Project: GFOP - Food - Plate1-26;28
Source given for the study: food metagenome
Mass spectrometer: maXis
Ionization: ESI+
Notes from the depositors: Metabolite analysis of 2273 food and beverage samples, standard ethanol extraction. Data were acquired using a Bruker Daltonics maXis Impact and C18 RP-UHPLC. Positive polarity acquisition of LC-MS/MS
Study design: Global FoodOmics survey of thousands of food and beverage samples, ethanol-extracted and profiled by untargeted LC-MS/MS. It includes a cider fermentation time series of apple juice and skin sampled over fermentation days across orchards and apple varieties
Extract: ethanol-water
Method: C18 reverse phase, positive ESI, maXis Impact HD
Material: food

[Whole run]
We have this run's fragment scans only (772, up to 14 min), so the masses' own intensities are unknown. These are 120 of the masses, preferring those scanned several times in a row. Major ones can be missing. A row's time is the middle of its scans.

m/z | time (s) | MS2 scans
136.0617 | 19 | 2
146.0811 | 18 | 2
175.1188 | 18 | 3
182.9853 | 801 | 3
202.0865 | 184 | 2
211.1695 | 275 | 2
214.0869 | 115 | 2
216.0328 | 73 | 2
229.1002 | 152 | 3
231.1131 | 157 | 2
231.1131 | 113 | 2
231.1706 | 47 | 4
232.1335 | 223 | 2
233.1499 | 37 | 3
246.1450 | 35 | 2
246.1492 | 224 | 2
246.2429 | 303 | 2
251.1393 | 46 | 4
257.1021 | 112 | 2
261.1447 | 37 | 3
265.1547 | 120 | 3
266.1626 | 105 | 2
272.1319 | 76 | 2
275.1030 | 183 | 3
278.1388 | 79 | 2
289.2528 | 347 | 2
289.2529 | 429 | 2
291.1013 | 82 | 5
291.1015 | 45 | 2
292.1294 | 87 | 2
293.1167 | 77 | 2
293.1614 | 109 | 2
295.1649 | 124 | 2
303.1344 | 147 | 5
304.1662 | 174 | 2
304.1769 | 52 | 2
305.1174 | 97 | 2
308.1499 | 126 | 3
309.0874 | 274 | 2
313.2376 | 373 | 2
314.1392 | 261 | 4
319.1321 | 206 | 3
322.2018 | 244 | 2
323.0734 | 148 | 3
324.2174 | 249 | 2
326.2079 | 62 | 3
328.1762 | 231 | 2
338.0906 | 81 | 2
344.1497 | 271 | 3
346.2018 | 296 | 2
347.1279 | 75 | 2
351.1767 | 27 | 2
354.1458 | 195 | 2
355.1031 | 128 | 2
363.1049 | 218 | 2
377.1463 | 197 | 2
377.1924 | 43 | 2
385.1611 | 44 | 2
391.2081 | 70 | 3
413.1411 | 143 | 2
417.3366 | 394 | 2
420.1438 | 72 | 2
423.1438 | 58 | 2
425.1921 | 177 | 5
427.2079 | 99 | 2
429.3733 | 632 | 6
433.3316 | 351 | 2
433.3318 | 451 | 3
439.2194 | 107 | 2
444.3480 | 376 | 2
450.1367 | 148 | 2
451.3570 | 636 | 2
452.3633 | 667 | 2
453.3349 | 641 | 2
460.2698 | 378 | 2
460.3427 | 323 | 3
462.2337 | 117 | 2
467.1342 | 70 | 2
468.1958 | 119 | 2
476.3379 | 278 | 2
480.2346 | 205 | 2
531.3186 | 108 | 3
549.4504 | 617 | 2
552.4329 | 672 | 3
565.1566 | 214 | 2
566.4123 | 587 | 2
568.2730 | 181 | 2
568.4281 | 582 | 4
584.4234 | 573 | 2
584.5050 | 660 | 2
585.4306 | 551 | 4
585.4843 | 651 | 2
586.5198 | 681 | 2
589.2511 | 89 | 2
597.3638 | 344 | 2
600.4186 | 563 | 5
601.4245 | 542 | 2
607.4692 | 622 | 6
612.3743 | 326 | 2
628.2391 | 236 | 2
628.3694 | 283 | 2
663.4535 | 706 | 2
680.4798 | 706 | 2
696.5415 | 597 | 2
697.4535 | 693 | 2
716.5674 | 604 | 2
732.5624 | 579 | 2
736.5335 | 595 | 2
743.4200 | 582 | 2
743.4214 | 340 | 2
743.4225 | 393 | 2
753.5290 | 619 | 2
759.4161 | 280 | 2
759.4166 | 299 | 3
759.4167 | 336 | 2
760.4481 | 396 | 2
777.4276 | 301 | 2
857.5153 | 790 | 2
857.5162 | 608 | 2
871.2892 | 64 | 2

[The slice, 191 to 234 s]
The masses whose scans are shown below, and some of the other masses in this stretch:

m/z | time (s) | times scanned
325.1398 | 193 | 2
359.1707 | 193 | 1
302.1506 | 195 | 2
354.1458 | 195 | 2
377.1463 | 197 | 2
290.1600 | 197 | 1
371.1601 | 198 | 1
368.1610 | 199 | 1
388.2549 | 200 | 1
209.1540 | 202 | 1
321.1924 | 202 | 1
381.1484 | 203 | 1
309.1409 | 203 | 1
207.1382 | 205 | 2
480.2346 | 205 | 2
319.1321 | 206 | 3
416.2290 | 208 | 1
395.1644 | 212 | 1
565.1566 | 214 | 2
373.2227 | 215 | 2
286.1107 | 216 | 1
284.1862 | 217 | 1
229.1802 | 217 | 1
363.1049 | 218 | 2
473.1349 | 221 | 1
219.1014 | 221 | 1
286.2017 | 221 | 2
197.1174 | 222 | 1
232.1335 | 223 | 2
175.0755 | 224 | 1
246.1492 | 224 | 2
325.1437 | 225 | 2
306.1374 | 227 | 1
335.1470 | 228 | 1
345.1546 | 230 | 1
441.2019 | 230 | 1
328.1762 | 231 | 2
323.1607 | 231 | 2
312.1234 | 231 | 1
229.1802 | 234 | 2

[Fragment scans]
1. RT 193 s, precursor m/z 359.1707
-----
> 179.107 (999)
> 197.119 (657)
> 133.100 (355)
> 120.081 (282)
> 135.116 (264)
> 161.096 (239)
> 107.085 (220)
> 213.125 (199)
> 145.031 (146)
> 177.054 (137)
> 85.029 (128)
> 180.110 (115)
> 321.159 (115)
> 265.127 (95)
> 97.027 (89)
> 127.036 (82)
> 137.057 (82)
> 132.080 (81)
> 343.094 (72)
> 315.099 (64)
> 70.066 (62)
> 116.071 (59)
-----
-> Losses from the precursor: C6H10O5 to 197.119, C6H12O6 to 179.107. By mass alone: 161.096 C11H13O+, 132.080 C9H10N+, 120.081 C8H10N+, 116.071 C5H10NO2+. Commonly read as 120.081 (phenylalanine immonium), though other structures fit.

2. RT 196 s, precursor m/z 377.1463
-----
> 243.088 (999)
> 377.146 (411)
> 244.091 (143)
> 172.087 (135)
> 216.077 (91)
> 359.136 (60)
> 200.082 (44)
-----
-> Assigned product ions: 243.088 C12H11N4O2+, 172.087 C10H10N3+. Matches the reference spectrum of Riboflavin. Formula C17H20N4O6, ion [M+H]+, structure Cc1cc2nc3c(O)nc(=O)nc-3n(CC(O)C(O)C(O)CO)c2cc1C.

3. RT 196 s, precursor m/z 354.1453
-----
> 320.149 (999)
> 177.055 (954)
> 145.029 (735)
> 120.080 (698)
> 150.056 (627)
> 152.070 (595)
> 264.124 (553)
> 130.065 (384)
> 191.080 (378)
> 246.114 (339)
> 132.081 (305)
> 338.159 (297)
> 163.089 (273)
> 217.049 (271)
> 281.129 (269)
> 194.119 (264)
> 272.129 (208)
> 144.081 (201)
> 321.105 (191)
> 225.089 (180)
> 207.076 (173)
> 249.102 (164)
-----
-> Best ion formula, uncertain: C19H20N3O4+. A better scan would help confirm this.

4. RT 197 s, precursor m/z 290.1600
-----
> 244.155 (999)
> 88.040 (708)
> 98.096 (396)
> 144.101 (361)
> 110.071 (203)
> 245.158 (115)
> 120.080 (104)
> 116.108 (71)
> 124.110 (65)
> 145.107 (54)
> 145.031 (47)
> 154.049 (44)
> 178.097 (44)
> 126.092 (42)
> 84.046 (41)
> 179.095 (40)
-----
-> Losses from the precursor: CH2O2 to 244.155, C6H10O4 to 144.101. Best ion formula, uncertain: C13H24NO6+. The call may need more than this one scan.

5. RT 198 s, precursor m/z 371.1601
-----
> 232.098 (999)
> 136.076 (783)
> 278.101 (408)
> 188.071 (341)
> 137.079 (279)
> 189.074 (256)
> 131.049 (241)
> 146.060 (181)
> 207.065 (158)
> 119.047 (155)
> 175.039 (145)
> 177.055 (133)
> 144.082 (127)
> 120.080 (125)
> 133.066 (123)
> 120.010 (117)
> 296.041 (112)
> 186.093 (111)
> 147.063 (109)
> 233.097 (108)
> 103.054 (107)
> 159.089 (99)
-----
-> By mass alone: 136.076 C8H10NO+, 131.049 C9H7O+, 103.054 C8H7+. Commonly read as 136.076 (tyrosine immonium), though other structures fit.

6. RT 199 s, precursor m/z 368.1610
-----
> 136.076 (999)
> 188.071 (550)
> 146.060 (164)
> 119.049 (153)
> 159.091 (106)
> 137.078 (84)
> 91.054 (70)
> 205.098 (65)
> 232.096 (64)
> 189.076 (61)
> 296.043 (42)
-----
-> Fragment formulas: 188.071 C11H10NO2+, 159.091 C10H11N2+, 146.060 C9H8NO+, 136.076 C8H10NO+, 119.049 C8H7O+, 91.054 C7H7+. Likely YW dipeptide, NC(Cc1ccc(O)cc1)C(=O)NC(Cc1c[nH]c2ccccc12)C(=O)O or a close isomer (C20H21N3O4, [M+H]+). Likely class: Carboxylic acids and derivatives.

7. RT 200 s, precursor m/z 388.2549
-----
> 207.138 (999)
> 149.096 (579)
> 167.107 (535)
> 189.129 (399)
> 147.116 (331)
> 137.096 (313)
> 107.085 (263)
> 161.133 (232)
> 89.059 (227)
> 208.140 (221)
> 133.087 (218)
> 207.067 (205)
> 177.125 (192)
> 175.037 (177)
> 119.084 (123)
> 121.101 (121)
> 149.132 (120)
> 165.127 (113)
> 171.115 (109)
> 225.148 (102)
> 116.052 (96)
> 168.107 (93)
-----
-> [M+NH4]+ of C16H34O9, probably Octaethylene glycol, OCCOCCOCCOCCOCCOCCOCCOCCO. A better scan would help confirm this.
Ranked candidates for C16H34O9 [M+NH4]+:
Octaethylene glycol, OCCOCCOCCOCCOCCOCCOCCOCCO (0.84)
other (0.16)

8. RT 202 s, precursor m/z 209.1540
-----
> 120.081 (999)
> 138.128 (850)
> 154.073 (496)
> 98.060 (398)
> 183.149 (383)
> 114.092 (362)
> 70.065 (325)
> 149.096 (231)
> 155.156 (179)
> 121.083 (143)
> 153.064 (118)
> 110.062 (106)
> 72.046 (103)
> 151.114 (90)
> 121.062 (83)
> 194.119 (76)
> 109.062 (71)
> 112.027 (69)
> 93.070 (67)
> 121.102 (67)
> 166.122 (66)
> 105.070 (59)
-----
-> By mass alone: 166.122 C10H16NO+, 149.096 C10H13O+, 121.102 C9H13+, 105.070 C8H9+, 93.070 C7H9+.

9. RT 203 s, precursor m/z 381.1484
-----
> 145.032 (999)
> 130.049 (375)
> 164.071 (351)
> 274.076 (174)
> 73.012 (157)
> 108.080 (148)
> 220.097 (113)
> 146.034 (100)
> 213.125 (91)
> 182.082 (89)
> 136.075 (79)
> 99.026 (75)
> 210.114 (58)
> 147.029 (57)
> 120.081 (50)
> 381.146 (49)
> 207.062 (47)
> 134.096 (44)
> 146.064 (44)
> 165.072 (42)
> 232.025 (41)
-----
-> By mass alone: 147.029 C5H7O5+, 136.075 C8H10NO+, 120.081 C8H10N+.

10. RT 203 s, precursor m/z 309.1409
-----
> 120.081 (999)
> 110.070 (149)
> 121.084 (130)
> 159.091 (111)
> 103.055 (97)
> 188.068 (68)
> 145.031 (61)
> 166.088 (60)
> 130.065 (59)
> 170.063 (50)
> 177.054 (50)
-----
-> By mass alone: 159.091 C10H11N2+, 130.065 C9H8N+, 120.081 C8H10N+, 103.055 C8H7+. Commonly read as 120.081 (phenylalanine immonium), though other structures fit. Tentative formulas, best first: C10H21N4O7+, score 0.08.

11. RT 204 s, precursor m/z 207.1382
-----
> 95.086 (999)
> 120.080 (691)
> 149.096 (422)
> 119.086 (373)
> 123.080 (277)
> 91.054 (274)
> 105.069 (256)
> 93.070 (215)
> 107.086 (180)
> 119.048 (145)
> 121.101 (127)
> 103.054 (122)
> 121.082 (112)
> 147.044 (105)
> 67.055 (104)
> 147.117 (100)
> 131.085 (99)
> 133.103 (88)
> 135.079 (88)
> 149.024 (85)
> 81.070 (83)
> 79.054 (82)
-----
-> By mass alone: 149.096 C10H13O+, 123.080 C8H11O+, 119.086 C9H11+, 95.086 C7H11+, 91.054 C7H7+. Commonly read as 91.054 (benzyl or tropylium), though other structures fit.

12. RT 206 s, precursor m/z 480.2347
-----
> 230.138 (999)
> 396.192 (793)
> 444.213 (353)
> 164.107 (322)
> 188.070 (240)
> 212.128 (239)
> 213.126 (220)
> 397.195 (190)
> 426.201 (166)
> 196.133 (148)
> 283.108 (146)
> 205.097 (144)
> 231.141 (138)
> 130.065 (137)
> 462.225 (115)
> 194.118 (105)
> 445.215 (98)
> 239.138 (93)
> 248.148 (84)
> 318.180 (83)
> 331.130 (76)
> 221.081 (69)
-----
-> Assigned product ions: 396.192 C22H26N3O4+, 230.138 C11H20NO4+. Ion C23H34N3O8+, likely [M+H]+ of C23H33N3O8; structure open.
Ranked candidates for C23H33N3O8 [M+H]+:
CC(C)CC(NCC(=O)C(O)C(O)C(O)CO)C(=O)NC(Cc1c[nH]c2ccccc12)C(=O)O (in silico) (0.15)
CCC(C)C(NCC(=O)C(O)C(O)C(O)CO)C(=O)NC(Cc1c[nH]c2ccccc12)C(=O)O (in silico) (0.04)
other (0.81)

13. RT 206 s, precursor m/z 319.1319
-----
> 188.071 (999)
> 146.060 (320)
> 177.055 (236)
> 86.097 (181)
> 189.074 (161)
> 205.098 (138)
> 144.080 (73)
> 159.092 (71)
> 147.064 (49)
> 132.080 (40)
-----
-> Ion C13H23N2O5S+, likely [M+H]+ of C13H22N2O5S; structure open. A better scan would help confirm this.
Ranked candidates for C13H22N2O5S [M+H]+:
C=CCSCC(NC(=O)CCC(N)C(=O)OCC)C(=O)O (in silico) (0.15)
C=CCSCC(NC(=O)CCC(N)C(=O)O)C(=O)OCC (in silico) (0.03)
other (0.82)

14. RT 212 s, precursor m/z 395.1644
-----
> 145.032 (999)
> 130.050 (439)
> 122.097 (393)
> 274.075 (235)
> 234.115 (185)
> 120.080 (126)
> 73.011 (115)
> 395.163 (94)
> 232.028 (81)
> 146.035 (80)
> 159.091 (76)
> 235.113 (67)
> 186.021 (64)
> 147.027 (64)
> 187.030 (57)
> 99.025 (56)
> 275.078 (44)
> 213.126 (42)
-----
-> Peaks explained: 274.075 C11H16NO5S+, 145.032 C6H9O2S+, 130.050 C5H8NO3+, 122.097 C8H12N+, 120.080 C8H10N+, 73.011 C3H5S+. Best ion formula, uncertain: C19H27N2O5S+.

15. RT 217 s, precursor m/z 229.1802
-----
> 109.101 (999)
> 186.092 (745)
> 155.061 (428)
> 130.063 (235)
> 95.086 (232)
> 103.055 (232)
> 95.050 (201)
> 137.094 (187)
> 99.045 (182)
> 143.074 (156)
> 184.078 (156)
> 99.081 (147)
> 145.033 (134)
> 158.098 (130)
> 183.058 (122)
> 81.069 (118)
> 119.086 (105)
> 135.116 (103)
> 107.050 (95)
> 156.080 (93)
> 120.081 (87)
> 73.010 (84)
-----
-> Peaks explained: 109.101 C8H13+, 95.086 C7H11+. Ion formula C13H25O3+; adduct and structure open.

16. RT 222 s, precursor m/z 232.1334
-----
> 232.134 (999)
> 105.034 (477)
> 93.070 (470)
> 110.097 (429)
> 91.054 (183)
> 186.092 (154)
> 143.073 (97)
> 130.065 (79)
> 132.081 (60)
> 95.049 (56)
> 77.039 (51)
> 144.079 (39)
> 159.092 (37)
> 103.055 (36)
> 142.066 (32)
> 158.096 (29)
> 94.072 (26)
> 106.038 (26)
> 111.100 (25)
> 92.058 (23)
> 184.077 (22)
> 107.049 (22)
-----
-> Losses from the precursor: C2H6O to 186.092. Assigned product ions: 105.034 C7H5O+, 93.070 C7H9+. Tentatively [(1R,5S)-8-azabicyclo[3.2.1]octan-3-yl] benzoate, O=C(OC1CC2CCC(C1)N2)c1ccccc1 (C14H17NO2, [M+H]+). Likely class: Benzene and substituted derivatives.
Ranked candidates for C14H17NO2 [M+H]+:
[(1R,5S)-8-azabicyclo[3.2.1]octan-3-yl] benzoate, O=C(OC1CC2CCC(C1)N2)c1ccccc1 (0.66)
other (0.34)

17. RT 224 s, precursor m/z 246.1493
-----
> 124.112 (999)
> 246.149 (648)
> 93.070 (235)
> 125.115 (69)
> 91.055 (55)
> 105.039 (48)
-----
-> Assigned ions: 124.112 C8H14N+, 93.070 C7H9+, 91.055 C7H7+. Tentatively 3beta-Benzoyloxytropane, CN1C2CCC1CC(OC(=O)c1ccccc1)C2 (C15H19NO2, [M+H]+). Likely class: Benzene and substituted derivatives.
Ranked candidates for C15H19NO2 [M+H]+:
3beta-Benzoyloxytropane, CN1C2CCC1CC(OC(=O)c1ccccc1)C2 (0.65)
other (0.35)

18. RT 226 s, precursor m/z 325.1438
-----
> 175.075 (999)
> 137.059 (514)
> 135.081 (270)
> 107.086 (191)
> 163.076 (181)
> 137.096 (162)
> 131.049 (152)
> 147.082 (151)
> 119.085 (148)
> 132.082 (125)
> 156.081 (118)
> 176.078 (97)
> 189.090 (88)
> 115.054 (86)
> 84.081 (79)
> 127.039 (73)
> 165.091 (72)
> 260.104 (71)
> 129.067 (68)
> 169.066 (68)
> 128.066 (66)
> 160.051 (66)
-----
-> Fragments: 175.075 C11H11O2+, 163.076 C10H11O2+, 137.096 C9H13O+, 137.059 C8H9O2+, 135.081 C9H11O+, 107.086 C8H11+. Ion formula C20H21O4+; adduct and structure open.

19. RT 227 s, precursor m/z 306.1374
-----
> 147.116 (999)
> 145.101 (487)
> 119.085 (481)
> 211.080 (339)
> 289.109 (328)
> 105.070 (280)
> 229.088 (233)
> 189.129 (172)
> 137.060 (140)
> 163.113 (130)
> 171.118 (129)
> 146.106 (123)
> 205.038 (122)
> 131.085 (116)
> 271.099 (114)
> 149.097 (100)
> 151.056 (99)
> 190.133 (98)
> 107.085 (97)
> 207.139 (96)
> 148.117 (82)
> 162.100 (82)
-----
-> Losses from the precursor: H2O + NH3 to 271.099. Ion formula C13H24NO5S+; adduct and structure open. A better scan would help confirm this.

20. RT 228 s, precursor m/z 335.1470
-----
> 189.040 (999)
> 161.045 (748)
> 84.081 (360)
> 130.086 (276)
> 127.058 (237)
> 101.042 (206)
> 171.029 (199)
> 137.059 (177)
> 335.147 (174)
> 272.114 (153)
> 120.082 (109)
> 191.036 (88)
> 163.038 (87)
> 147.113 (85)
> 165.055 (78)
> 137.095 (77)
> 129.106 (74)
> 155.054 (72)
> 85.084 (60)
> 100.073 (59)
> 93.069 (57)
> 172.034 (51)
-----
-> Fragments: 189.040 C8H13OS2+, 161.045 C7H13S2+, 130.086 C6H12NO2+, 127.058 C7H11S+, 101.042 C5H9S+, 84.081 C5H10N+. Tentatively Lipoyllysine, NC(CCCCNC(=O)CCCCC1CCSS1)C(=O)O (C14H26N2O3S2, [M+H]+). Likely class: Dithiolanes.
Ranked candidates for C14H26N2O3S2 [M+H]+:
Lipoyllysine, NC(CCCCNC(=O)CCCCC1CCSS1)C(=O)O (0.54)
other (0.46)

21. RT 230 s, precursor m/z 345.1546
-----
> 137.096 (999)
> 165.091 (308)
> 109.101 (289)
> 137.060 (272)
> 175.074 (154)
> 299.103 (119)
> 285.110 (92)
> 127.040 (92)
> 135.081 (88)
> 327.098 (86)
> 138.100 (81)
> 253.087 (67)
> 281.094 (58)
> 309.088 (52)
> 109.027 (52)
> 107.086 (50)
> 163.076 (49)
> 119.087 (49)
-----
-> Losses from the precursor: C6H12O6 to 165.091. By mass alone: 137.096 C9H13O+, 109.101 C8H13+.

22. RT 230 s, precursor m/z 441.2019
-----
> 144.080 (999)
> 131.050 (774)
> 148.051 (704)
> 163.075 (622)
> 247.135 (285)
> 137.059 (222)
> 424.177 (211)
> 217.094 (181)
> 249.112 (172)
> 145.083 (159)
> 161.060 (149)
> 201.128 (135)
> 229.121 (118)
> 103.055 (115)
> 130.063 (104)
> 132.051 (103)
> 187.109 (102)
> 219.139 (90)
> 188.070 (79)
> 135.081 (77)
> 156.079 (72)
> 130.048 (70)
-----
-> By mass alone: 144.080 C10H10N+, 103.055 C8H7+.

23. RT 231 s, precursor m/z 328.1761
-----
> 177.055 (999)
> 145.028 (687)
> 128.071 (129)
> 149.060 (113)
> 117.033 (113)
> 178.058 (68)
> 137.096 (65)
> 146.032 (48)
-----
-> Tentative formulas, best first: C16H26NO6+, score 0.80. Under C16H26NO6+: fragment formulas: 177.055 C10H9O3+, 149.060 C9H9O2+, 145.028 C9H5O2+, 137.096 C9H13O+, 117.033 C8H5O+.

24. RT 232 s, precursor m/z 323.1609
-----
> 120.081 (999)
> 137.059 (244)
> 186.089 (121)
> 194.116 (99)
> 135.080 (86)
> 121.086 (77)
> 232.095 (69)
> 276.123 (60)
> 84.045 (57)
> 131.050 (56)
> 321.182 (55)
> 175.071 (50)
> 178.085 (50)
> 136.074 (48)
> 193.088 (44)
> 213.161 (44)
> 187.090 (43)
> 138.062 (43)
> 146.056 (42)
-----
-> Assigned product ions: 137.059 C8H9O2+, 120.081 C8H10N+. Ion C16H23N2O5+, likely [M+H]+ of C16H22N2O5; structure open.
Ranked candidates for C16H22N2O5 [M+H]+:
CCOC(=O)C(Cc1ccccc1)NC(=O)CCC(N)C(=O)O (in silico) (0.21)
other (0.79)

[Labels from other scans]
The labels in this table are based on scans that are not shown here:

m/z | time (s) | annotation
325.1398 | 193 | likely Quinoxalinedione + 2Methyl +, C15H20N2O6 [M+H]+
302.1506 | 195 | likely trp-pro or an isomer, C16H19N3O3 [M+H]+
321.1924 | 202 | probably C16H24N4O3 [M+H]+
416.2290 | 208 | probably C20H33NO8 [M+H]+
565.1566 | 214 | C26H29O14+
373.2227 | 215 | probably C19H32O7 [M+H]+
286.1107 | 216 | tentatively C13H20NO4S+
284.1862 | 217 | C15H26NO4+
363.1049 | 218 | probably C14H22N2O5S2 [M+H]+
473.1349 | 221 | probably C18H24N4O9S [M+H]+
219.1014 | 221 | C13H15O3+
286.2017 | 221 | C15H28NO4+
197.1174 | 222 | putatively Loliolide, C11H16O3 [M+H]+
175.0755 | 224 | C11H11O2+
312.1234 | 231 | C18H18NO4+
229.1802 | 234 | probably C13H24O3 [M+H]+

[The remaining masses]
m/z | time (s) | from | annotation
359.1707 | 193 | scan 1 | unknown
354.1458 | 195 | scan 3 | tentatively C19H20N3O4+
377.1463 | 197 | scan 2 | putatively Riboflavin, C17H20N4O6 [M+H]+
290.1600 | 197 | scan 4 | tentatively C13H24NO6+
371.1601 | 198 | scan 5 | unknown
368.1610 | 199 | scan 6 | likely YW dipeptide or an isomer, C20H21N3O4 [M+H]+
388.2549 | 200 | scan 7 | likely Octaethylene glycol, C16H34O9 [M+NH4]+, usually a lab contaminant
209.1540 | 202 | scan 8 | unknown
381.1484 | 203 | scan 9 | unknown
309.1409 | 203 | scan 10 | unknown
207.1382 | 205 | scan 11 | unknown
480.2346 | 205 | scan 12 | probably C23H33N3O8 [M+H]+
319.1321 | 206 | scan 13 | probably C13H22N2O5S [M+H]+
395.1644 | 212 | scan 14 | tentatively C19H27N2O5S+
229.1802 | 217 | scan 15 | C13H25O3+
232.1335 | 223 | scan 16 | tentatively [(1R,5S)-8-azabicyclo[3.2.1]octan-3-yl] benzoate, C14H17NO2 [M+H]+
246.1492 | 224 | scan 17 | tentatively 3beta-Benzoyloxytropane, C15H19NO2 [M+H]+
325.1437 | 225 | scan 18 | C20H21O4+
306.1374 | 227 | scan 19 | probably C13H24NO5S+
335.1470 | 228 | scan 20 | tentatively Lipoyllysine, C14H26N2O3S2 [M+H]+
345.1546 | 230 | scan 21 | unknown
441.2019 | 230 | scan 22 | unknown
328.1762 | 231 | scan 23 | unknown
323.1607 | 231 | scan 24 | probably C16H22N2O5 [M+H]+